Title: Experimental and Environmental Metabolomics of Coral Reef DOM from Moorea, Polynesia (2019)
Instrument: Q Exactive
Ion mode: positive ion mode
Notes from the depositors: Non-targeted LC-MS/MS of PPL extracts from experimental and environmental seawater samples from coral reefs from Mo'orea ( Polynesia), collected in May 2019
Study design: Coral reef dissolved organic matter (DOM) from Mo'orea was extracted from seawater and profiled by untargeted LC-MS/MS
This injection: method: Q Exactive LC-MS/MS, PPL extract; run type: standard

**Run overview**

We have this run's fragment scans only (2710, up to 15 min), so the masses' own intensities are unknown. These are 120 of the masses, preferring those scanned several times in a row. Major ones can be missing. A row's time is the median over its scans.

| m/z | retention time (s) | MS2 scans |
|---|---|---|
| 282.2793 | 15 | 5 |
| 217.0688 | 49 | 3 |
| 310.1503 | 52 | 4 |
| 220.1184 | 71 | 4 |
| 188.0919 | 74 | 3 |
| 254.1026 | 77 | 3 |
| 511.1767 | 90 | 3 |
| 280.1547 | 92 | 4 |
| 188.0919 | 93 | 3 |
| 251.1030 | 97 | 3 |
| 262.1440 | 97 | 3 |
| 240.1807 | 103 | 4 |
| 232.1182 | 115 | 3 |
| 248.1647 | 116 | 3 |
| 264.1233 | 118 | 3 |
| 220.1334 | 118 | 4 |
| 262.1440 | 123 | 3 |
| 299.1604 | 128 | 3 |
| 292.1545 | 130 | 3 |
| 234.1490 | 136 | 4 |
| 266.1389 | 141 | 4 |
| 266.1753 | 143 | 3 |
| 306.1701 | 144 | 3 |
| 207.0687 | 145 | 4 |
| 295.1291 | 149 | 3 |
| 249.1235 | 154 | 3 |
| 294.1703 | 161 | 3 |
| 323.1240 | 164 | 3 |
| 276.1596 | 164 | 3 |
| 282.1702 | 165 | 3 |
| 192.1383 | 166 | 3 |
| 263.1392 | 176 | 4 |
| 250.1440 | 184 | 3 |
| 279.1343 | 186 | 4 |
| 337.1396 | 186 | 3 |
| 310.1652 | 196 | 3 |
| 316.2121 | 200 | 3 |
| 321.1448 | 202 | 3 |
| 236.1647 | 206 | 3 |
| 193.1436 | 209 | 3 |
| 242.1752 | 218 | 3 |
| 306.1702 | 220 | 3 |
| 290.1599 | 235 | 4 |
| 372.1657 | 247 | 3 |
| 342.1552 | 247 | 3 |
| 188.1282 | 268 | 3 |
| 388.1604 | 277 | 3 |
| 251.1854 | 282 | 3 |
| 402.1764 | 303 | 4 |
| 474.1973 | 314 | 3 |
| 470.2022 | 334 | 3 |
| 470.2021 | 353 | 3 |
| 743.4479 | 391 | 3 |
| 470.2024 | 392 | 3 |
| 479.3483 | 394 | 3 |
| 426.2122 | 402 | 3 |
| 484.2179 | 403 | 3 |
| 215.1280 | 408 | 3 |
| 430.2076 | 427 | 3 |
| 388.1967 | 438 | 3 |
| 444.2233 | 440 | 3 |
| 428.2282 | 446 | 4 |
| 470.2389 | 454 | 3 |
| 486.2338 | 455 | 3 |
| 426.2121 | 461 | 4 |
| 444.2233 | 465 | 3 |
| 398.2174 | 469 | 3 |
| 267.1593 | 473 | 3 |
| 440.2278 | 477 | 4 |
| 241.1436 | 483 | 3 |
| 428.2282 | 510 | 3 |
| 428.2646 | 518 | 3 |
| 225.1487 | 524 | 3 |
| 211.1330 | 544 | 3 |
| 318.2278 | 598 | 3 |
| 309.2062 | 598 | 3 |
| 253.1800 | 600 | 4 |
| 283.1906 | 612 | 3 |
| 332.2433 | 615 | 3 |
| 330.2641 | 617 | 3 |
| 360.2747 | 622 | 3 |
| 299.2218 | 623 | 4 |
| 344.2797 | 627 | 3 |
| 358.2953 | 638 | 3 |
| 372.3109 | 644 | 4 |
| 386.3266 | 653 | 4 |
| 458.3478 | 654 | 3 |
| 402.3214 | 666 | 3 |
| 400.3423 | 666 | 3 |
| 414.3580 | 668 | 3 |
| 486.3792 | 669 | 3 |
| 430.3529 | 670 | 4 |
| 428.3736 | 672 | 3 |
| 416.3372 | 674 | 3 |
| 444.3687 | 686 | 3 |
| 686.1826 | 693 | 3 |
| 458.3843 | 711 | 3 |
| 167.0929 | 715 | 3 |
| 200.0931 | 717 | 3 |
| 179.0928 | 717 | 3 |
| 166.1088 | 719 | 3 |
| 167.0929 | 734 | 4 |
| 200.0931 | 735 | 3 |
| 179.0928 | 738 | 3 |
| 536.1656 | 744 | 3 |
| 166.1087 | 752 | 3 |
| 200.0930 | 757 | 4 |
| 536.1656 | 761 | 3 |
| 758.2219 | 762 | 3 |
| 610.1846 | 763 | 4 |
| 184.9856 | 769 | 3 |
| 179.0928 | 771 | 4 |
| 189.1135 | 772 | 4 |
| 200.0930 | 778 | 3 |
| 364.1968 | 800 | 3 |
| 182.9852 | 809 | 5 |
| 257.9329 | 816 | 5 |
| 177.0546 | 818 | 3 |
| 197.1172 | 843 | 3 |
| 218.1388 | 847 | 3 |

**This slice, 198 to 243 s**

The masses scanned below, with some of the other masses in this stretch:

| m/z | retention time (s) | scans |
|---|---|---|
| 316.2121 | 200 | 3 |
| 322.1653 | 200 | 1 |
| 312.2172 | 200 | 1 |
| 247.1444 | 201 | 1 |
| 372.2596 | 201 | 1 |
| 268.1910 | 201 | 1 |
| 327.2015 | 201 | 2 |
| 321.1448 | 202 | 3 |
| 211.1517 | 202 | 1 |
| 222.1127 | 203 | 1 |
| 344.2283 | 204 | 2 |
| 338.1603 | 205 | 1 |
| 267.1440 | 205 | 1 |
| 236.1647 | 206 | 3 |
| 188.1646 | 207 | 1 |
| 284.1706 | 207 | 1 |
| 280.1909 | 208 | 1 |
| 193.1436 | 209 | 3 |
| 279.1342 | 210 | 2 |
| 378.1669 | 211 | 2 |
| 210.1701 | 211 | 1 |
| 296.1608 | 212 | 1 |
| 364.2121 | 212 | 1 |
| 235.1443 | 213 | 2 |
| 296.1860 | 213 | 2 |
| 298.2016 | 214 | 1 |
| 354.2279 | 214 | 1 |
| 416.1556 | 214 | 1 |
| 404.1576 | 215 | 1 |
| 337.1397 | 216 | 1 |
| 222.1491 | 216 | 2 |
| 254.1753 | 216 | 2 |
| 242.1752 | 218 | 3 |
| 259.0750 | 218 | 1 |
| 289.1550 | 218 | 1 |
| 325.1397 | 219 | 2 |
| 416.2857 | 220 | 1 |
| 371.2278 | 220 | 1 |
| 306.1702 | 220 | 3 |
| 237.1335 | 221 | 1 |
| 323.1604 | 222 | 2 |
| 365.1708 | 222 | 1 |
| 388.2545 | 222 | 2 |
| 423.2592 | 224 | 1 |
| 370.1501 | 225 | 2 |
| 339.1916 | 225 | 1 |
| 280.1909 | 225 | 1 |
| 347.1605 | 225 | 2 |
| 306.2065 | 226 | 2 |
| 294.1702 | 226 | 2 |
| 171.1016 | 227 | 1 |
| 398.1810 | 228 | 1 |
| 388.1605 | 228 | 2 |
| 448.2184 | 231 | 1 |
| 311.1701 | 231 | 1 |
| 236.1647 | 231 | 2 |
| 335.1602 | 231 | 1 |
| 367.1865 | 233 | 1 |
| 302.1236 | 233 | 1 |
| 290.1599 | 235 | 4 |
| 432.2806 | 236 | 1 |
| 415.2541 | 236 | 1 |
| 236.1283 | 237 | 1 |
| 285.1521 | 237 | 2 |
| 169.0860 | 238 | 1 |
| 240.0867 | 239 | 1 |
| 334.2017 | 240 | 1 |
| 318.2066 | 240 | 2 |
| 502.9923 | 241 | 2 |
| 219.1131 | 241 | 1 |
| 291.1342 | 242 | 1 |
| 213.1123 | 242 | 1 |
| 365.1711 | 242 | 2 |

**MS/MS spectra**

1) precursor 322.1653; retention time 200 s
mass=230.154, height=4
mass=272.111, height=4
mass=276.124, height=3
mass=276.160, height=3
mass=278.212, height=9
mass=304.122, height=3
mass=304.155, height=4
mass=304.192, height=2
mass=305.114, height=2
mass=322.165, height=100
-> Losses from the precursor: H2O to 304.155, CH2O2 to 276.160, C2H6O to 276.124. The ion is C17H24NO5+. A better scan would help confirm this. Estimated probability 0.93.

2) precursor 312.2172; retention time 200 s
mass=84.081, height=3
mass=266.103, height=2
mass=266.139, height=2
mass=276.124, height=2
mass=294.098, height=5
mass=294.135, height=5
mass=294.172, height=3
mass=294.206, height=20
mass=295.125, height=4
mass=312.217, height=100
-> Losses from the precursor: H2O to 294.206. Peaks explained: 294.206 C17H28NO3+, 84.081 C5H10N+. Best ion formula, uncertain: C17H30NO4+.

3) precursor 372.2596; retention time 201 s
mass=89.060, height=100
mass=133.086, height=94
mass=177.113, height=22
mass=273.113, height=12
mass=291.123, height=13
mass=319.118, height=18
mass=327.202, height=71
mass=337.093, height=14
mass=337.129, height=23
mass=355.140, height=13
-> Losses from the precursor: C2H7N to 327.202. Ion C16H38NO8+, likely [M+NH4]+ of C16H34O8; structure open. A better scan would help confirm this. Estimated probability 0.88.

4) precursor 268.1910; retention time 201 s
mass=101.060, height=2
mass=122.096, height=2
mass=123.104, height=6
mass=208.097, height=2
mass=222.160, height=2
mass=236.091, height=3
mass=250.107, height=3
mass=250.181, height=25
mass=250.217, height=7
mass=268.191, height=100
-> Losses from the precursor: H2O to 250.181. Fragments: 250.181 C15H24NO2+, 101.060 C5H9O2+. Ion C15H26NO3+, likely [M+H]+ of C15H25NO3; structure open. Estimated probability 0.85.

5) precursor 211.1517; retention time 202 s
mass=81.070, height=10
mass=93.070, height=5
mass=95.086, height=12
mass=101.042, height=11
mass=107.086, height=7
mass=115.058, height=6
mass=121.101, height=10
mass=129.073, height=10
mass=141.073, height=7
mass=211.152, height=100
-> Formula candidates: C13H23S+, score 0.87. If C13H23S+: peaks explained: 129.073 C7H13S+, 121.101 C9H13+, 107.086 C8H11+, 101.042 C5H9S+, 95.086 C7H11+, 81.070 C6H9+. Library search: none.

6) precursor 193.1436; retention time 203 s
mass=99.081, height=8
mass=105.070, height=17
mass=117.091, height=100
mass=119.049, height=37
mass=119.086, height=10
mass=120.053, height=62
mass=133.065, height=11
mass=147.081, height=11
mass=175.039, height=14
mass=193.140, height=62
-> By mass alone: 117.091 C6H13O2+. No confident formula. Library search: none.

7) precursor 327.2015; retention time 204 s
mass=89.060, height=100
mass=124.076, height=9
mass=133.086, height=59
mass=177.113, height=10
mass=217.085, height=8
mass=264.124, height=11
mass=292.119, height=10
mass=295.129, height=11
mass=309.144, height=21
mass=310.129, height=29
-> By mass alone: 133.086 C6H13O3+, 124.076 C7H10NO+, 89.060 C4H9O2+. Possible markers: 133.086 (polyethylene glycol unit), 89.060 (polyethylene glycol unit). Formula candidates: C14H31O8+, score 0.37. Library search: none.

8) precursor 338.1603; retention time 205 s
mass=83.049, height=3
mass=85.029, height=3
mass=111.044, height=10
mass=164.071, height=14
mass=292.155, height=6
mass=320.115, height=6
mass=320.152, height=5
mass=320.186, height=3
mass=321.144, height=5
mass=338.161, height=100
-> Losses from the precursor: CH2O2 to 292.155. Best ion formula, uncertain: C17H24NO6+. Another ion of the same compound would help confirm this. Estimated probability 0.52.

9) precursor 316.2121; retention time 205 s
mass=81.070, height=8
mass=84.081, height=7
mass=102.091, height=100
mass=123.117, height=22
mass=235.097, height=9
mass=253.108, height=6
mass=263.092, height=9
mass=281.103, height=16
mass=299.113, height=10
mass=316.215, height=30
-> Peaks explained: 123.117 C9H15+, 102.091 C5H12NO+. Ion C16H30NO5+, likely [M+H]+ of C16H29NO5; structure open. Estimated probability 0.85.

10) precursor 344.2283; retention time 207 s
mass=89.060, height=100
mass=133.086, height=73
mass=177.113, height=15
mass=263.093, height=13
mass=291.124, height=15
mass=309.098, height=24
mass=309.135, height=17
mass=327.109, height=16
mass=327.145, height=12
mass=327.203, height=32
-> Assigned ions: 133.086 C6H13O3+, 89.060 C4H9O2+. Likely heptaethylene glycol, OCCOCCOCCOCCOCCOCCOCCO or a close isomer (C14H30O8, [M+NH4]+). Estimated probability 0.89.
Possible structures for C14H30O8 [M+NH4]+ (probability): 0.14 heptaethylene glycol, OCCOCCOCCOCCOCCOCCOCCO; 0.86 not listed

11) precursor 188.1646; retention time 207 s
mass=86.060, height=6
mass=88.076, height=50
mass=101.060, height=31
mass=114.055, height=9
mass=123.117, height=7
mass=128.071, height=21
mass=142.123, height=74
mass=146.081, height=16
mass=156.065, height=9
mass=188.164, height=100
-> Losses from the precursor: C2H6O to 142.123. Ion C10H22NO2+, likely [M+H]+ of C10H21NO2; structure open. A better scan would help confirm this. Estimated probability 0.77.

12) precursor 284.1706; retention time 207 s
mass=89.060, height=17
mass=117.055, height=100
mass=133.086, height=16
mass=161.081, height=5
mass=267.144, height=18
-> Losses from the precursor: NH3 to 267.144. Assigned ions: 267.144 C11H23O7+, 133.086 C6H13O3+, 117.055 C5H9O3+, 89.060 C4H9O2+. Tentatively COC(=O)COCCOCCOCCOCCO (C11H22O7, [M+NH4]+). Estimated probability 0.69.
Possible structures for C11H22O7 [M+NH4]+ (probability): 0.69 COC(=O)COCCOCCOCCOCCO; 0.31 not listed

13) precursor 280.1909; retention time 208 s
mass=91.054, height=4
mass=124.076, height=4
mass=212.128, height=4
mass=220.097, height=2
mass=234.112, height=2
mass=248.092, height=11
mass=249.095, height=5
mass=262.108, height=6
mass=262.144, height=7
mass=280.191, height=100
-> Losses from the precursor: C5H8 to 212.128. Best ion formula, uncertain: C16H26NO3+. A better scan would help confirm this.

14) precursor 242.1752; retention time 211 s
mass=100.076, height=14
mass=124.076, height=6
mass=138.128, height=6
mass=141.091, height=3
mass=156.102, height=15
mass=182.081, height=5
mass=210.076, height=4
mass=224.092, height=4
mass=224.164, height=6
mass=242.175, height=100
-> Losses from the precursor: H2O to 224.164. Assigned product ions: 156.102 C8H14NO2+, 138.128 C9H16N+, 124.076 C7H10NO+, 100.076 C5H10NO+. Best ion formula, uncertain: C13H24NO3+. Estimated probability 0.83.

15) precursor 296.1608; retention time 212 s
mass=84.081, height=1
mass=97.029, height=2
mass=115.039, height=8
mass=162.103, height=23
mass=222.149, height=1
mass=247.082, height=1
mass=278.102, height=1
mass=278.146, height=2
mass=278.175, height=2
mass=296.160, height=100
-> Best ion formula, uncertain: C14H22N3O4+. Another ion of the same compound would help confirm this. Estimated probability 0.76.

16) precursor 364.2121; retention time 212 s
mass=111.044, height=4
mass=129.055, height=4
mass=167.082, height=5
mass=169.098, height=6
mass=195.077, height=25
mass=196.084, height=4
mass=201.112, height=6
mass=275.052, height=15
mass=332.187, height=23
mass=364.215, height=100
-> Losses from the precursor: CH4O to 332.187. By mass alone: 169.098 C8H13N2O2+, 129.055 C6H9O3+, 111.044 C6H7O2+. No confident formula. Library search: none.

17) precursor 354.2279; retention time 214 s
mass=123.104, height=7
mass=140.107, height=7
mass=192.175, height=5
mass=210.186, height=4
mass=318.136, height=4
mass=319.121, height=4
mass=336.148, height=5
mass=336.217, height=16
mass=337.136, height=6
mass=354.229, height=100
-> Losses from the precursor: H2O to 336.217, C6H10O5 to 192.175. Assigned ions: 336.217 C19H30NO4+, 210.186 C13H24NO+, 192.175 C13H22N+, 140.107 C8H14NO+. Best ion formula, uncertain: C19H32NO5+. Estimated probability 0.75.

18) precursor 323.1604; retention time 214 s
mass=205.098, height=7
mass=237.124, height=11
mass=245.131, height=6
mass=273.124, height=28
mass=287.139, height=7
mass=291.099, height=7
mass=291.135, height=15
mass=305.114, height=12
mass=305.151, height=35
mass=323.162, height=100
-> Losses from the precursor: H2O to 305.151, CH4O to 291.135, 2 H2O to 287.139. Fragment formulas: 305.151 C16H21N2O4+, 273.124 C15H17N2O3+, 237.124 C12H17N2O3+. Best ion formula, uncertain: C16H23N2O5+. Estimated probability 0.81.

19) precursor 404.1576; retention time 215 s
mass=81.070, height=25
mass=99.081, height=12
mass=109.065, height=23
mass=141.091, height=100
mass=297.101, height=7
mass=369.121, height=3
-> By mass alone: 141.091 C8H13O2+, 109.065 C7H9O+, 99.081 C6H11O+, 81.070 C6H9+. No confident formula. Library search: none.

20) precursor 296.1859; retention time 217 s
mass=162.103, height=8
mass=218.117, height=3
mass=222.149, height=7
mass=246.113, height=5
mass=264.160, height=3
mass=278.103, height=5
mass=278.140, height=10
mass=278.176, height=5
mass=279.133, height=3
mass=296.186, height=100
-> Losses from the precursor: H2O to 278.176, CH4O to 264.160. Assigned product ions: 278.176 C16H24NO3+, 264.160 C15H22NO3+, 222.149 C13H20NO2+, 218.117 C13H16NO2+. Best ion formula, uncertain: C16H26NO4+.

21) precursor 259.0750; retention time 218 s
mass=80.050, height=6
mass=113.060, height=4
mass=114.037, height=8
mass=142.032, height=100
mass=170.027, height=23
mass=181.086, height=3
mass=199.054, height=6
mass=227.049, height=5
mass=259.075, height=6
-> Assigned product ions: 199.054 C8H11N2O2S+, 170.027 C7H8NO2S+, 142.032 C6H8NOS+, 114.037 C5H8NS+. Ion C10H15N2O4S+, likely [M+H]+ of C10H14N2O4S; structure open. Estimated probability 0.98.

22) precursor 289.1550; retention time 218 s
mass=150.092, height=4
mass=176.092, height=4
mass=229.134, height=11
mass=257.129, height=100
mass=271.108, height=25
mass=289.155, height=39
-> Losses from the precursor: CH4O to 257.129, C2H4O2 to 229.134. Fragments: 257.129 C15H17N2O2+, 229.134 C14H17N2O+, 150.092 C9H12NO+. Tentatively COC(=O)c1ccc(C)cc1C1=NC(C)(C(C)C)C(=O)N1 (C16H20N2O3, [M+H]+). Estimated probability 0.61.
Possible structures for C16H20N2O3 [M+H]+ (probability): 0.61 COC(=O)c1ccc(C)cc1C1=NC(C)(C(C)C)C(=O)N1; 0.16 Imazamethabenz methyl (meta), COC(=O)c1cc(C)ccc1C1=NC(C)(C(C)C)C(=O)N1; 0.06 Rollipyrrole, C=CC1=C(C)C(=O)NC1(C=C1NC(=O)C(CC)=C1C)OC; 0.04 CCC1=C(C)C(=O)NC1=Cc1[nH]c(C)c(C(=O)OC)c1C; 0.13 not listed

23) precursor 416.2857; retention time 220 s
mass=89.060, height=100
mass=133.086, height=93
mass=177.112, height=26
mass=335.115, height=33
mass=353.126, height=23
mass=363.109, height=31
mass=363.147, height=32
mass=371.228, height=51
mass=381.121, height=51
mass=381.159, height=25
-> Losses from the precursor: C2H7N to 371.228. The ion is C18H42NO9+. A better scan would help confirm this. Much of the strong signal is not assigned to this ion.

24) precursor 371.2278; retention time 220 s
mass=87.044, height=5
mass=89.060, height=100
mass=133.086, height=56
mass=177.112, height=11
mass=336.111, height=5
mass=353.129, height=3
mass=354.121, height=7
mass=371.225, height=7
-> Assigned ions: 177.112 C8H17O4+, 133.086 C6H13O3+, 89.060 C4H9O2+. Tentatively Octaethylene glycol, OCCOCCOCCOCCOCCOCCOCCOCCO (C16H34O9, [M+H]+). Estimated probability 0.65.
Possible structures for C16H34O9 [M+H]+ (probability): 0.65 Octaethylene glycol, OCCOCCOCCOCCOCCOCCOCCOCCO; 0.35 not listed

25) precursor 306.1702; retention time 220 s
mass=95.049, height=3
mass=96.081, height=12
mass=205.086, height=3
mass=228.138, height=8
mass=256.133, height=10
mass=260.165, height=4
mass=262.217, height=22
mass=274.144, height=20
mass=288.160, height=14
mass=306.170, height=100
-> Losses from the precursor: H2O to 288.160, CH4O to 274.144, CH2O2 to 260.165. Fragments: 288.160 C17H22NO3+, 274.144 C16H20NO3+. Ion C17H24NO4+, likely [M+H]+ of C17H23NO4; structure open. Estimated probability 0.79.
Possible structures for C17H23NO4 [M+H]+ (probability): 0.24 COC1CC=C2CCN3CCCC4(O)COC(=O)C=C4C23C1; 0.05 COC1CC=C2CCN3CCCC4(CO)OC(=O)C=C4C23C1; 0.71 not listed

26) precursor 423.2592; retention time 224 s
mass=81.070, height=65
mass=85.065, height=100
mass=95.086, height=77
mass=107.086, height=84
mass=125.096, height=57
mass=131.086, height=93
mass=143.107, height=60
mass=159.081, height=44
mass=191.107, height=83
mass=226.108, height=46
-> Best ion formula, uncertain: C20H39O9+. Estimated probability 0.75.

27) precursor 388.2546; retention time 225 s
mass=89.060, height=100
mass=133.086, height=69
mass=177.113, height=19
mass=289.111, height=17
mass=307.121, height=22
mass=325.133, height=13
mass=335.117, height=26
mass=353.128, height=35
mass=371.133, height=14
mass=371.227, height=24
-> Comes out with scan 24, and together they fit one molecule, C16H34O9, as [M+H]+ there and [M+NH4]+ here. Losses from the precursor: NH3 to 371.227. [M+NH4]+ of C16H34O9, probably Octaethylene glycol, OCCOCCOCCOCCOCCOCCOCCOCCO. A better scan would help confirm this. Estimated probability 0.79.
Possible structures for C16H34O9 [M+NH4]+ (probability): 0.79 Octaethylene glycol, OCCOCCOCCOCCOCCOCCOCCOCCO; 0.21 not listed

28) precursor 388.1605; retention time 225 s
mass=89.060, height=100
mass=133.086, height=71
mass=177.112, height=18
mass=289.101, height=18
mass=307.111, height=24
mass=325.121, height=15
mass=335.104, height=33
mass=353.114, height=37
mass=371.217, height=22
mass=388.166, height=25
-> Peaks explained: 177.112 C8H17O4+, 133.086 C6H13O3+, 89.060 C4H9O2+. Best ion formula, uncertain: C17H26NO9+.

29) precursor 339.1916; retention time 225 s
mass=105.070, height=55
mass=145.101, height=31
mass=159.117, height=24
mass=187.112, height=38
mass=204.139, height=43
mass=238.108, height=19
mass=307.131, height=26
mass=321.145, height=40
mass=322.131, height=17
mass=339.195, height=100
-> By mass alone: 159.117 C12H15+, 145.101 C11H13+, 105.070 C8H9+. No confident formula. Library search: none.

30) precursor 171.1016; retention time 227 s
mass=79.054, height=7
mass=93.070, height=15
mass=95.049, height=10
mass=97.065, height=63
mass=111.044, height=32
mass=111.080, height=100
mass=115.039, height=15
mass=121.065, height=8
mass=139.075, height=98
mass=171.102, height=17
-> Fragment formulas: 139.075 C8H11O2+, 115.039 C5H7O3+, 111.080 C7H11O+, 111.044 C6H7O2+, 97.065 C6H9O+, 93.070 C7H9+. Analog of Methyl jasmonate (CCC=CCC1C(=O)CCC1CC(=O)OC); mass difference -54.0470, -C4H6. Ion C9H15O3+, neutral C9H14O3. Treat the relationship as a lead only.

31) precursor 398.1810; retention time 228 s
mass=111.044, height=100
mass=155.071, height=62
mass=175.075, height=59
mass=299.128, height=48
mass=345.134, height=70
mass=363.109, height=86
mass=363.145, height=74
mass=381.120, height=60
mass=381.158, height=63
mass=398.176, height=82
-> Losses from the precursor: H2O + NH3 to 363.145. By mass alone: 155.071 C8H11O3+, 111.044 C6H7O2+. No confident formula. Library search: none.

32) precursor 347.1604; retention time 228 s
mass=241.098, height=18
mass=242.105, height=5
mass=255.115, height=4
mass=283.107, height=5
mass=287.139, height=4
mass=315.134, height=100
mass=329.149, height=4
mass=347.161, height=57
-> Losses from the precursor: CH4O to 315.134. Assigned ions: 329.149 C18H21N2O4+, 315.134 C17H19N2O4+, 241.098 C14H13N2O2+. Tentatively COc1cc(-c2nc3c(n2O)C(=O)CC(C)(C)C3)cc(OC)c1OC or a related isomer (C18H22N2O5, [M+H]+). Estimated probability 0.51.

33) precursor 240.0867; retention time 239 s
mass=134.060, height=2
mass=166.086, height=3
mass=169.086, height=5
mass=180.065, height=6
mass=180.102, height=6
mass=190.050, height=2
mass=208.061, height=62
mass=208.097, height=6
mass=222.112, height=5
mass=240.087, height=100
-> Fragments: 208.061 C10H10NO4+, 180.065 C9H10NO3+, 169.086 C9H13O3+, 166.086 C9H12NO2+. The ion is C11H14NO5+. Estimated probability 1.00.

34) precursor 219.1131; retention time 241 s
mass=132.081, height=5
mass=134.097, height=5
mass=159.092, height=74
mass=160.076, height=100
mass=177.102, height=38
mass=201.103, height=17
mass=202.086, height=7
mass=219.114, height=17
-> Losses from the precursor: H2O to 201.103, C2H2O to 177.102, C2H4O2 to 159.092. Assigned product ions: 177.102 C10H13N2O+, 160.076 C10H10NO+, 159.092 C10H11N2+. Tentatively N-Acetylserotonin, CC(=O)NCCc1c[nH]c2ccc(O)cc12 or a related isomer (C12H14N2O2, [M+H]+). Estimated probability 0.52. Likely class: Indoles and derivatives.
Possible structures for C12H14N2O2 [M+H]+ (probability): 0.09 N-Acetylserotonin, CC(=O)NCCc1c[nH]c2ccc(O)cc12; 0.09 N-[2-(2-oxo-1,3-dihydroindol-3-yl)ethyl]acetamide, CC(=O)NCCC1C(=O)Nc2ccccc21; 0.04 1-acetyl-1,2,3,3a,8,8ahexahydropyrrolo[2,3-b]indol-3a-ol, CC(=O)N1CCC2(O)c3ccccc3NC12; 0.78 not listed

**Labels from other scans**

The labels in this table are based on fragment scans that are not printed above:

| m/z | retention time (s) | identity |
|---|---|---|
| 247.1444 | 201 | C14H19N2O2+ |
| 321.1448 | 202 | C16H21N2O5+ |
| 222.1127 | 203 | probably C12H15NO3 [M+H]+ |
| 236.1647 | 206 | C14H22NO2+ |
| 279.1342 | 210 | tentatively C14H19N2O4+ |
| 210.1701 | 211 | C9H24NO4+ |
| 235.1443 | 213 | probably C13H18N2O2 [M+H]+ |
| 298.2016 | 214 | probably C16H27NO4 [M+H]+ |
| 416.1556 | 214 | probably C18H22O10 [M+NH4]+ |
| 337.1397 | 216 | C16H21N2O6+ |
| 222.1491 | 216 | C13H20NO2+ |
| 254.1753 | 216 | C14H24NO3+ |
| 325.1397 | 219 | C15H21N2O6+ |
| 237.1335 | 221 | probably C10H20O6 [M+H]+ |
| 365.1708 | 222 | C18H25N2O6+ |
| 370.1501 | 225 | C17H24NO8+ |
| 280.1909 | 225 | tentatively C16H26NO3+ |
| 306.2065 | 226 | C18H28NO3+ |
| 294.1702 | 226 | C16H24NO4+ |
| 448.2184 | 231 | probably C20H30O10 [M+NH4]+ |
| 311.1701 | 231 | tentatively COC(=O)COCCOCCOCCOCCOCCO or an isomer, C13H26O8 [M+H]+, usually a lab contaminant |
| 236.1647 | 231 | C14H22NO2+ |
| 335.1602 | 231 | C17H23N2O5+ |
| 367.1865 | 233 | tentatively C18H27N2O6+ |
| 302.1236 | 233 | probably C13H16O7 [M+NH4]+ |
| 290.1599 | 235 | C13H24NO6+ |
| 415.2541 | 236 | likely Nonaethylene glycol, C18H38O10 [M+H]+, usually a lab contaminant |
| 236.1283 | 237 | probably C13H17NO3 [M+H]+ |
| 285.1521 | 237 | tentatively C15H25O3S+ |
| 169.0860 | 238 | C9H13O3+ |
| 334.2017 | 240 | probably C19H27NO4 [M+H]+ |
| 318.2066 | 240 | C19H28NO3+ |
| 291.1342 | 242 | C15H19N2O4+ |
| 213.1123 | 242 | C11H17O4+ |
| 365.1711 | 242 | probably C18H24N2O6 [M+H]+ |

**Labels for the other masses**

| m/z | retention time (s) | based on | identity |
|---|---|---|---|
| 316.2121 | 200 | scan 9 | probably C16H29NO5 [M+H]+ |
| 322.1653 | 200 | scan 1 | probably C17H24NO5+ |
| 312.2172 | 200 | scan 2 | tentatively C17H30NO4+ |
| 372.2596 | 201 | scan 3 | probably C16H34O8 [M+NH4]+ |
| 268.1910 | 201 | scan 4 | probably C15H25NO3 [M+H]+ |
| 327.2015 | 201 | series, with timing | probably [M+H]+ of the molecule that gives 344.2283 (likely heptaethylene glycol or an isomer), usually a lab contaminant |
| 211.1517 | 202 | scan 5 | unknown |
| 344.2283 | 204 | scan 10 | likely heptaethylene glycol or an isomer, C14H30O8 [M+NH4]+, usually a lab contaminant |
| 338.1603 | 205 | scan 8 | tentatively C17H24NO6+ |
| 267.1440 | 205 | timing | probably [M+H]+ of the molecule that gives 284.1706 (tentatively COC(=O)COCCOCCOCCOCCO), usually a lab contaminant |
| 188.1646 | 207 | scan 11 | probably C10H21NO2 [M+H]+ |
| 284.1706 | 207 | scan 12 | tentatively COC(=O)COCCOCCOCCOCCO, C11H22O7 [M+NH4]+, usually a lab contaminant |
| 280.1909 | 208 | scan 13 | tentatively C16H26NO3+ |
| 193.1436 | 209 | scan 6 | unknown |
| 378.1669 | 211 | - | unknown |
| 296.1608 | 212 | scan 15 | tentatively C14H22N3O4+ |
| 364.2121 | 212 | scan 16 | unknown |
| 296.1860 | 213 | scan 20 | tentatively C16H26NO4+ |
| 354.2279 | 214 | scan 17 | tentatively C19H32NO5+ |
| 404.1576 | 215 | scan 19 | unknown |
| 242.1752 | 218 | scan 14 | tentatively C13H24NO3+ |
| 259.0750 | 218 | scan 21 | probably C10H14N2O4S [M+H]+ |
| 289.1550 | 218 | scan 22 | tentatively COC(=O)c1ccc(C)cc1C1=NC(C)(C(C)C)C(=O)N1, C16H20N2O3 [M+H]+ |
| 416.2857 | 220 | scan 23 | probably C18H42NO9+ (the spectrum may be mixed) |
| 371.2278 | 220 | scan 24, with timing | probably [M+H]+ of the molecule that gives 388.2545 (likely Octaethylene glycol), usually a lab contaminant |
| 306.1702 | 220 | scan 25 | probably C17H23NO4 [M+H]+ |
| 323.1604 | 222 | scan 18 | tentatively C16H23N2O5+ |
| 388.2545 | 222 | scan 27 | likely Octaethylene glycol, C16H34O9 [M+NH4]+, usually a lab contaminant |
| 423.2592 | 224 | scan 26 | tentatively C20H39O9+ |
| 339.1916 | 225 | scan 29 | unknown |
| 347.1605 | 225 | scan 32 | tentatively COc1cc(-c2nc3c(n2O)C(=O)CC(C)(C)C3)cc(OC)c1OC or an isomer, C18H22N2O5 [M+H]+ |
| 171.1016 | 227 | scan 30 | C9H15O3+ |
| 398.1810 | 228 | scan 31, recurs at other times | unknown (perhaps background, or a peak's tail) |
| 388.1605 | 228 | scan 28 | tentatively C17H26NO9+ |
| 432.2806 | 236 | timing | probably [M+NH4]+ of the molecule that gives 415.2541 (likely Nonaethylene glycol), usually a lab contaminant |
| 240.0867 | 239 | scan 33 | C11H14NO5+ |
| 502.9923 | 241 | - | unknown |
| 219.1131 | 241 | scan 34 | tentatively N-Acetylserotonin or an isomer, C12H14N2O2 [M+H]+ |

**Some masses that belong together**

- At 204 s, 2 masses probably come from one molecule, likely heptaethylene glycol or an isomer (C14H30O8), usually a lab contaminant: 344.2283 [M+NH4]+ and 327.2015 [M+H]+.
- At 207 s, 2 masses probably come from one molecule, tentatively COC(=O)COCCOCCOCCOCCO (C11H22O7), usually a lab contaminant: 284.1706 [M+NH4]+ and 267.1440 [M+H]+.
- At 222 s, 2 masses probably come from one molecule, likely Octaethylene glycol (C16H34O9), usually a lab contaminant: 388.2545 [M+NH4]+ and 371.2278 [M+H]+.
- At 236 s, 2 masses probably come from one molecule, likely Nonaethylene glycol (C18H38O10), usually a lab contaminant: 415.2541 [M+H]+ and 432.2806 [M+NH4]+.